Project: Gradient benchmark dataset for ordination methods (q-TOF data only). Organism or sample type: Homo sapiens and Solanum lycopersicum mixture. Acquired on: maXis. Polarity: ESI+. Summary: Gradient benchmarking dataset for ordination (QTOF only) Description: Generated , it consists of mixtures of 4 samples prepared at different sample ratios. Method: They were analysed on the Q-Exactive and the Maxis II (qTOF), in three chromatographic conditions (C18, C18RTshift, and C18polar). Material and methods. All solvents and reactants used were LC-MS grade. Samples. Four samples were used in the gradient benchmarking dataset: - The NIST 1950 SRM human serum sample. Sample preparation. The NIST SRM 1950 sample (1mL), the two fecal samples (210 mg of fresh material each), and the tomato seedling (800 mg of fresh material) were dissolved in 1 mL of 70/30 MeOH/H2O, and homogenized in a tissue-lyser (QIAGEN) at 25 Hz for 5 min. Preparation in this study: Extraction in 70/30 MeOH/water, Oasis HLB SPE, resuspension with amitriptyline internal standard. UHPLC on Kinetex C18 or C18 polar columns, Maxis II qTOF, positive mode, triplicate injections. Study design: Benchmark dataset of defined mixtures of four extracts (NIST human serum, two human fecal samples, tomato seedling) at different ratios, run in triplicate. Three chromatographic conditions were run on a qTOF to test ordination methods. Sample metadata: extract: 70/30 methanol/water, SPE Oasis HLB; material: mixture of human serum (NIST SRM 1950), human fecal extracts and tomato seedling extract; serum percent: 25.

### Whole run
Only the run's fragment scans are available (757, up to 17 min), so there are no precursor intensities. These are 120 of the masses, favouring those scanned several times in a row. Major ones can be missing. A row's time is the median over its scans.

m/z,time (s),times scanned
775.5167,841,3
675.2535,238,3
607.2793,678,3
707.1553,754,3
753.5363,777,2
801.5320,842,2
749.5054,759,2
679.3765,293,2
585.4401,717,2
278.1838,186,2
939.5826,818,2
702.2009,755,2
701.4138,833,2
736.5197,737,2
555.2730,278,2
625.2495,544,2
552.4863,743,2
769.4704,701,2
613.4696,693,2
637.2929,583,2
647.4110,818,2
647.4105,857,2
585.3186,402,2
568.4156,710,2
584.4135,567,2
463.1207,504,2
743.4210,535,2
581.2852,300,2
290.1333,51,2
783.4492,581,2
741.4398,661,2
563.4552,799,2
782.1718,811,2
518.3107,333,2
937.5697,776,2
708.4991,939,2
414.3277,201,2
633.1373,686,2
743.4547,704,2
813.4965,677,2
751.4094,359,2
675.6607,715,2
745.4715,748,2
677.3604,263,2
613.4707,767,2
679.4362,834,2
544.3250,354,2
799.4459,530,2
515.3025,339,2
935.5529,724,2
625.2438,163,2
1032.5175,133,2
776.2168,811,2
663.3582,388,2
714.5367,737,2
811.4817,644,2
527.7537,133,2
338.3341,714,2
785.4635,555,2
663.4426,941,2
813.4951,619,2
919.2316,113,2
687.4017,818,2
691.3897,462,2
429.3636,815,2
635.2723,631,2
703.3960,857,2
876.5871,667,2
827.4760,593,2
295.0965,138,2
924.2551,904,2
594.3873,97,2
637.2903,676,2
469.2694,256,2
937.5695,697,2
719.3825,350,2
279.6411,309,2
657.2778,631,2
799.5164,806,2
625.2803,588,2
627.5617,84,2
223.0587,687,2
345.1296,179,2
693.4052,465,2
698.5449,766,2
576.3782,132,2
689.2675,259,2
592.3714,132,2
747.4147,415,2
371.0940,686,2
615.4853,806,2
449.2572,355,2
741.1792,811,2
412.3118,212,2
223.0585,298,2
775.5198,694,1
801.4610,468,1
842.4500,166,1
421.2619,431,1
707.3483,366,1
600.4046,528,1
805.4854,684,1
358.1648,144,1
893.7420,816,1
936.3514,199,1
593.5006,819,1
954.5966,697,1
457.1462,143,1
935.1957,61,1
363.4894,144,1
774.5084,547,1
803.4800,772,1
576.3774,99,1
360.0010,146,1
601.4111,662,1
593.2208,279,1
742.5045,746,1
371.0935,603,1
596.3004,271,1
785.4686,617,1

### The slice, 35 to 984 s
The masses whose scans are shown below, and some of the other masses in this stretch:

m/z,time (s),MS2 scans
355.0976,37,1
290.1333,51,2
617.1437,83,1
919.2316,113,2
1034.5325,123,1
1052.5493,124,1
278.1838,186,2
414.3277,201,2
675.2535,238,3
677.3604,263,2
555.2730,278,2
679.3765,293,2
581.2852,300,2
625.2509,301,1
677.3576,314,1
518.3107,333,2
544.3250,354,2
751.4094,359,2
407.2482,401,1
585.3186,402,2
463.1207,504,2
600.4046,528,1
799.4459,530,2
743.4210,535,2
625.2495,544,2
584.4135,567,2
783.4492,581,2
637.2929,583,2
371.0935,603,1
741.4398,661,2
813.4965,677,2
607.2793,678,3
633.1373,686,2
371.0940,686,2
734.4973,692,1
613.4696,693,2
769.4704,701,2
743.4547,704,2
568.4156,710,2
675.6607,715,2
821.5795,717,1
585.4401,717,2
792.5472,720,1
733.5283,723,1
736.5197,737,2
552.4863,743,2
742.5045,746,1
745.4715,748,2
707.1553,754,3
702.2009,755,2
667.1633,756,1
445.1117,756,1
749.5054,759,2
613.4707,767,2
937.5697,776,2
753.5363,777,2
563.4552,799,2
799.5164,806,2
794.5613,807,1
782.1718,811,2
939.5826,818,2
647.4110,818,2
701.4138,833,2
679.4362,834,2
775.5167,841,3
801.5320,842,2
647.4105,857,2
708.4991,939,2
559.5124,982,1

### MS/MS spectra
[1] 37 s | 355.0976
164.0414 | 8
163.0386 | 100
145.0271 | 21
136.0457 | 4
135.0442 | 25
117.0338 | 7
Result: Likely Chlorogenic Acid, O=C(C=Cc1ccc(O)c(O)c1)OC1CC(O)(C(=O)O)CC(O)C1O (C16H18O9, [M+H]+). Class: Cinnamic acids and derivatives.
Possible structures for C16H18O9 [M+H]+ (probability):
- 87% Chlorogenic Acid, O=C(C=Cc1ccc(O)c(O)c1)OC1CC(O)(C(=O)O)CC(O)C1O
- 4% Cryptochlorogenic acid, O=C(C=Cc1ccc(O)c(O)c1)OC1C(O)CC(O)(C(=O)O)CC1O
- 9% not listed
Peaks:
- 117.0338 C8H5O+
- 135.0442 C8H7O2+ (piece *C=Cc1ccc(O)c(O)c1)
- 145.0271 C9H5O2+
- 163.0386 C9H7O3+ caffeoyl acylium

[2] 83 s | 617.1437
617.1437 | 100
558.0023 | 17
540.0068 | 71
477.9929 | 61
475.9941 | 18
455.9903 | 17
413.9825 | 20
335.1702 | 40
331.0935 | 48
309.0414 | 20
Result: Composition C27H30NaO15+; not identified further. This scan alone may not settle the call.

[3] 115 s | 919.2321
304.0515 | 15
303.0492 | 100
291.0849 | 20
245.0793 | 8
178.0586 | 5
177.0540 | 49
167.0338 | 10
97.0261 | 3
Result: Tentative composition C45H43O21+.
Peaks:
- 167.0338 C8H7O4+
- 177.0540 C10H9O3+
- 245.0793 C14H13O4+
- 291.0849 C15H15O6+
- 303.0492 C15H11O7+

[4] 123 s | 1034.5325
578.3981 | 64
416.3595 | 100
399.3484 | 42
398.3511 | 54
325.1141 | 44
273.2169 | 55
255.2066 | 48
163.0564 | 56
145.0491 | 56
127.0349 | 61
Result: Tentative composition C50H82NO21+. The selected precursor is its M+2 isotope peak.

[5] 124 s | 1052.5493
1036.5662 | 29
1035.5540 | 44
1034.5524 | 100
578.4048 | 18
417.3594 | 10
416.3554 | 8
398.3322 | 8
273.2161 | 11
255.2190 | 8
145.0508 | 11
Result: Likely CC1CCC2(NC1)OC1CC3C4CCC5CC(OC6OC(CO)C(OC7OC(CO)C(O)C(OC8OC(O)C(O)C(O)C8O)C7OCC(O)C(O)C(O)C(O)CO)C(O)C6O)CCC5(C)C4CCC3(C)C1C2C or a close isomer (C50H85NO22, [M+H]+). Class: Steroids and steroid derivatives.
Possible structures for C50H85NO22 [M+H]+ (probability):
- 25% CC1CCC2(NC1)OC1CC3C4CCC5CC(OC6OC(CO)C(OC7OC(CO)C(O)C(OC8OC(O)C(O)C(O)C8O)C7OCC(O)C(O)C(O)C(O)CO)C(O)C6O)CCC5(C)C4CCC3(C)C1C2C
- 4% CC(CN)CCC1(O)OC2CC3C4CCC5CC(OC6OC(CO)C(OC7OC(CO)C(O)C(OC8OCC(O)C(O)C8O)C7OC7OC(CO)C(O)C(O)C7O)C(O)C6O)CCC5(C)C4CCC3(C)C2C1C
- 71% not listed
Peaks:
- 145.0508 C6H9O4+
- 416.3554 C27H46NO2+
- 417.3594 C24H49O5+
- 1034.5524 C50H84NO21+ (H2O lost)

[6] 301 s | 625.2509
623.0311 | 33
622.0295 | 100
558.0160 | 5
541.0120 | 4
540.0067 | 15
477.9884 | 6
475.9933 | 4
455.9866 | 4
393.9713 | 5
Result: Tentative composition C36H37N2O8+. This scan alone may not settle the call. Some main peaks are unassigned, so the spectrum may be mixed.

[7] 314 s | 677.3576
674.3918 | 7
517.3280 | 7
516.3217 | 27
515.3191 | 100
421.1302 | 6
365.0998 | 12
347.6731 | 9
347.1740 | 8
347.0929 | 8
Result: Tentative composition C40H50N2NaO6+. Another ion of the same compound would help confirm this.
Peaks:
- 347.0929 C21H15O5+

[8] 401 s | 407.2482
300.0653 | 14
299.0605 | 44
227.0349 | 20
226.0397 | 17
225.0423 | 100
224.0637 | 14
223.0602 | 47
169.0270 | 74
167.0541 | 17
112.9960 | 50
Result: Reads as siloxane background ion.

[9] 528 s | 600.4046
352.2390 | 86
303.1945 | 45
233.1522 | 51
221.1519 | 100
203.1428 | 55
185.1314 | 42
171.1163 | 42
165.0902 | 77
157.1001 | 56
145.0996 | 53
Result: A weak lead: LPC 24:4, C32H58NO7P, [M+H]+. This scan alone may not settle the call.
Peaks:
- 145.0996 C11H13+
- 157.1001 C12H13+
- 165.0902 C10H13O2+
- 171.1163 C13H15+
- 185.1314 C14H17+
- 203.1428 C14H19O+
- 221.1519 C14H21O2+
- 233.1522 C15H21O2+
- 303.1945 C19H27O3+

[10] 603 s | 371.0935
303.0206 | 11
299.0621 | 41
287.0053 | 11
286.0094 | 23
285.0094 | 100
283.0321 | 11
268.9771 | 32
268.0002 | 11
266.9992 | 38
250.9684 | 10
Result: Reads as siloxane background ion.

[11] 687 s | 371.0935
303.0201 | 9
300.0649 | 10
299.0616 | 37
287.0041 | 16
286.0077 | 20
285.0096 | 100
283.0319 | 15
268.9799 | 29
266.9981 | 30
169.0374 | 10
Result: Reads as siloxane background ion.

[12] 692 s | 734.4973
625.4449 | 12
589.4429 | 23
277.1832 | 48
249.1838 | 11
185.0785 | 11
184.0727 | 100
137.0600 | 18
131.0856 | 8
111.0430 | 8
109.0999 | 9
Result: Probably PS 32:1, C38H72NO10P, as [M+H]+.
Peaks:
- 109.0999 C8H13+
- 111.0430 C6H7O2+
- 131.0856 C10H11+
- 137.0600 C8H9O2+
- 184.0727 C5H15NO4P+
- 249.1838 C16H25O2+
- 625.4449 C32H66O9P+

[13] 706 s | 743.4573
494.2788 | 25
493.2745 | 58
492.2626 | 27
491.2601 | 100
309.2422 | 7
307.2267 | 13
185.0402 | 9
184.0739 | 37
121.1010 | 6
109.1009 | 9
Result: Tentative composition C38H68N2O10P+. This scan alone may not settle the call.

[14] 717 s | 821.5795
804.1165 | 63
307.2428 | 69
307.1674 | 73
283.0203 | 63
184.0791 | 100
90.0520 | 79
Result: Tentative composition C46H82N2O8P+.

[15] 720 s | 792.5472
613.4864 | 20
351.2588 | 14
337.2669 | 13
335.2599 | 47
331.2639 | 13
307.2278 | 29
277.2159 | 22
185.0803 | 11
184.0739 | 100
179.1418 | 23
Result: Tentative composition C45H79NO8P+.
Peaks:
- 179.1418 C12H19O+
- 185.0803 C9H13O4+
- 277.2159 C18H29O2+
- 307.2278 C19H31O3+
- 331.2639 C22H35O2+
- 335.2599 C21H35O3+

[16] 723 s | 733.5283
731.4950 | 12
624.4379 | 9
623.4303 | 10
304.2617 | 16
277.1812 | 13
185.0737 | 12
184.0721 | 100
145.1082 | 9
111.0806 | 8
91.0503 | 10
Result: A weak lead: SM 37:7;O2, C42H73N2O6P, [M+H]+.
Peaks:
- 91.0503 C2H7N2O2+
- 111.0806 C7H11O+
- 184.0721 C5H15NO4P+
- 304.2617 C20H34NO+
- 624.4379 C35H63NO6P+

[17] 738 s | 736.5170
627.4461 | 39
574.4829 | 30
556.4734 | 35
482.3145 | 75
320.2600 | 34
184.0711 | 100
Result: A weak lead: PC 30:1;O2, C38H74NO10P, [M+H]+. This scan alone may not settle the call.
Peaks:
- 184.0711 C5H15NO4P+
- 320.2600 C20H34NO2+
- 556.4734 C36H62NO3+
- 574.4829 C36H64NO4+

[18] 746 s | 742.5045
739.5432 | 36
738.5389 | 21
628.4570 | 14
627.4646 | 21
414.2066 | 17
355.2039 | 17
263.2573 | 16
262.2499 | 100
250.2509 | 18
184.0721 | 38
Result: Tentative composition C40H73NO9P+. Another ion of the same compound would help confirm this.
Peaks:
- 184.0721 C5H15NO4P+
- 250.2509 C17H32N+
- 262.2499 C18H32N+
- 414.2066 C20H33NO6P+

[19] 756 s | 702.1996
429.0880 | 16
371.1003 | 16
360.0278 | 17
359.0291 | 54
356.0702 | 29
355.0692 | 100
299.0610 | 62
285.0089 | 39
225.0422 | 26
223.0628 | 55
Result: Reads as siloxane background ion.

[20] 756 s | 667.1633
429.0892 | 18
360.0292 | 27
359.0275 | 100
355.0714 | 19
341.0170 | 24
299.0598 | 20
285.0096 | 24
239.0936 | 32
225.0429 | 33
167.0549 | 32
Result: Reads as siloxane background ion.

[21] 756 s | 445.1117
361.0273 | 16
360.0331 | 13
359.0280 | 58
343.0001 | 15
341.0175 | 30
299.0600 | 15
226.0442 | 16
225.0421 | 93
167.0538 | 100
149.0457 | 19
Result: Reads as siloxane background ion.

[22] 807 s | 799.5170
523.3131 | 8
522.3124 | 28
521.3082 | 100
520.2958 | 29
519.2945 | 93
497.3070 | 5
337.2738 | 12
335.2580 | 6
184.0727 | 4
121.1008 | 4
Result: Tentative composition C45H77NaO8P+. Another ion of the same compound would help confirm this.

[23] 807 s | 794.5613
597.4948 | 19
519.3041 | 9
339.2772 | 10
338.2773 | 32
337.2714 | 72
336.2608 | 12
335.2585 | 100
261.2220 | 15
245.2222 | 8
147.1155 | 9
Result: A weak lead: PA 42:6, C45H77O8P, [M+NH4]+.
Peaks:
- 147.1155 C11H15+
- 261.2220 C18H29O+
- 335.2585 C21H35O3+
- 337.2714 C21H37O3+
- 519.3041 C26H48O8P+

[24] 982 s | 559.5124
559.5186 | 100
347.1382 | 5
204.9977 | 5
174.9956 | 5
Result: Tentative composition C34H68N2NaO2+. Another ion of the same compound would help confirm this.

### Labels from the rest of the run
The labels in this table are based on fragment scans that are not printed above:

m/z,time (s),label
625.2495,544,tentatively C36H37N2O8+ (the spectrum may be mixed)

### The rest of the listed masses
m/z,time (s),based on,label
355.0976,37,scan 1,"likely Chlorogenic Acid, C16H18O9 [M+H]+"
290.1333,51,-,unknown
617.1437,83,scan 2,probably C27H30NaO15+
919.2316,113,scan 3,tentatively C45H43O21+
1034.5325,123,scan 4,perhaps an isotope peak of C50H82NO21+
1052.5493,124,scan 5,"likely CC1CCC2(NC1)OC1CC3C4CCC5CC(OC6OC(CO)C(OC7OC(CO)C(O)C(OC8OC(O)C(O)C(O)C8O)C7OCC(O)C(O)C(O)C(O)CO)C(O)C6O)CCC5(C)C4CCC3(C)C1C2C or an isomer, C50H85NO22 [M+H]+"
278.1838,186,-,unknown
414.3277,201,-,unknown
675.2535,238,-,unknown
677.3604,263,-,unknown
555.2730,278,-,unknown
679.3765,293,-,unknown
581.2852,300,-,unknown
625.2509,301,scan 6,tentatively C36H37N2O8+ (the spectrum may be mixed)
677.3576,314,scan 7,tentatively C40H50N2NaO6+
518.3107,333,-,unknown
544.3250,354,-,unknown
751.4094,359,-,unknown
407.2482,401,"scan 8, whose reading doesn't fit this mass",unknown
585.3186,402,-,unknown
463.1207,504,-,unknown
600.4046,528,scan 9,"tentatively LPC 24:4, C32H58NO7P [M+H]+"
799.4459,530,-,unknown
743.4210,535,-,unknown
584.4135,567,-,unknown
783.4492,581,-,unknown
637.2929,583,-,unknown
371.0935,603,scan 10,probably a siloxane background ion
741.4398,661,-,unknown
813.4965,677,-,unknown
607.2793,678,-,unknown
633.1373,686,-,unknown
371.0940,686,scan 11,probably a siloxane background ion
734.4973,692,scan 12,"likely PS 32:1, C38H72NO10P [M+H]+"
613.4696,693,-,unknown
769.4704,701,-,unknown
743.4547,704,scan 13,tentatively C38H68N2O10P+
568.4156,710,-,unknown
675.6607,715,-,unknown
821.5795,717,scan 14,tentatively C46H82N2O8P+
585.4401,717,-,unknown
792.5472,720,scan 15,tentatively C45H79NO8P+
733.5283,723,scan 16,"tentatively SM 37:7;O2, C42H73N2O6P [M+H]+"
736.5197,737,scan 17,"tentatively PC 30:1;O2, C38H74NO10P [M+H]+"
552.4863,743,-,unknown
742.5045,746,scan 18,tentatively C40H73NO9P+
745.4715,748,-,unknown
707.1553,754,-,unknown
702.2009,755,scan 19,probably a siloxane background ion
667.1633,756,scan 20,probably a siloxane background ion
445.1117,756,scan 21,probably a siloxane background ion
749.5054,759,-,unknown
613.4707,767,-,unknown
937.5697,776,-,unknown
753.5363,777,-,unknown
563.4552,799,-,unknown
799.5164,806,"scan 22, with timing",probably [M+Na]+ of the molecule that gives 794.5613 (tentatively PA 42:6)
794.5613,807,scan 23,"tentatively PA 42:6, C45H77O8P [M+NH4]+"
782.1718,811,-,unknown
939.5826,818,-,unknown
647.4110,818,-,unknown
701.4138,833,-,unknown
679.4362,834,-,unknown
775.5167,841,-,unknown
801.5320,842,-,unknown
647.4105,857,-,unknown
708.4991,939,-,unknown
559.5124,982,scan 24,tentatively C34H68N2NaO2+

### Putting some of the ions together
- At 807 s, 2 masses probably come from one molecule, tentatively PA 42:6 (C45H77O8P): 794.5613 [M+NH4]+ and 799.5164 [M+Na]+.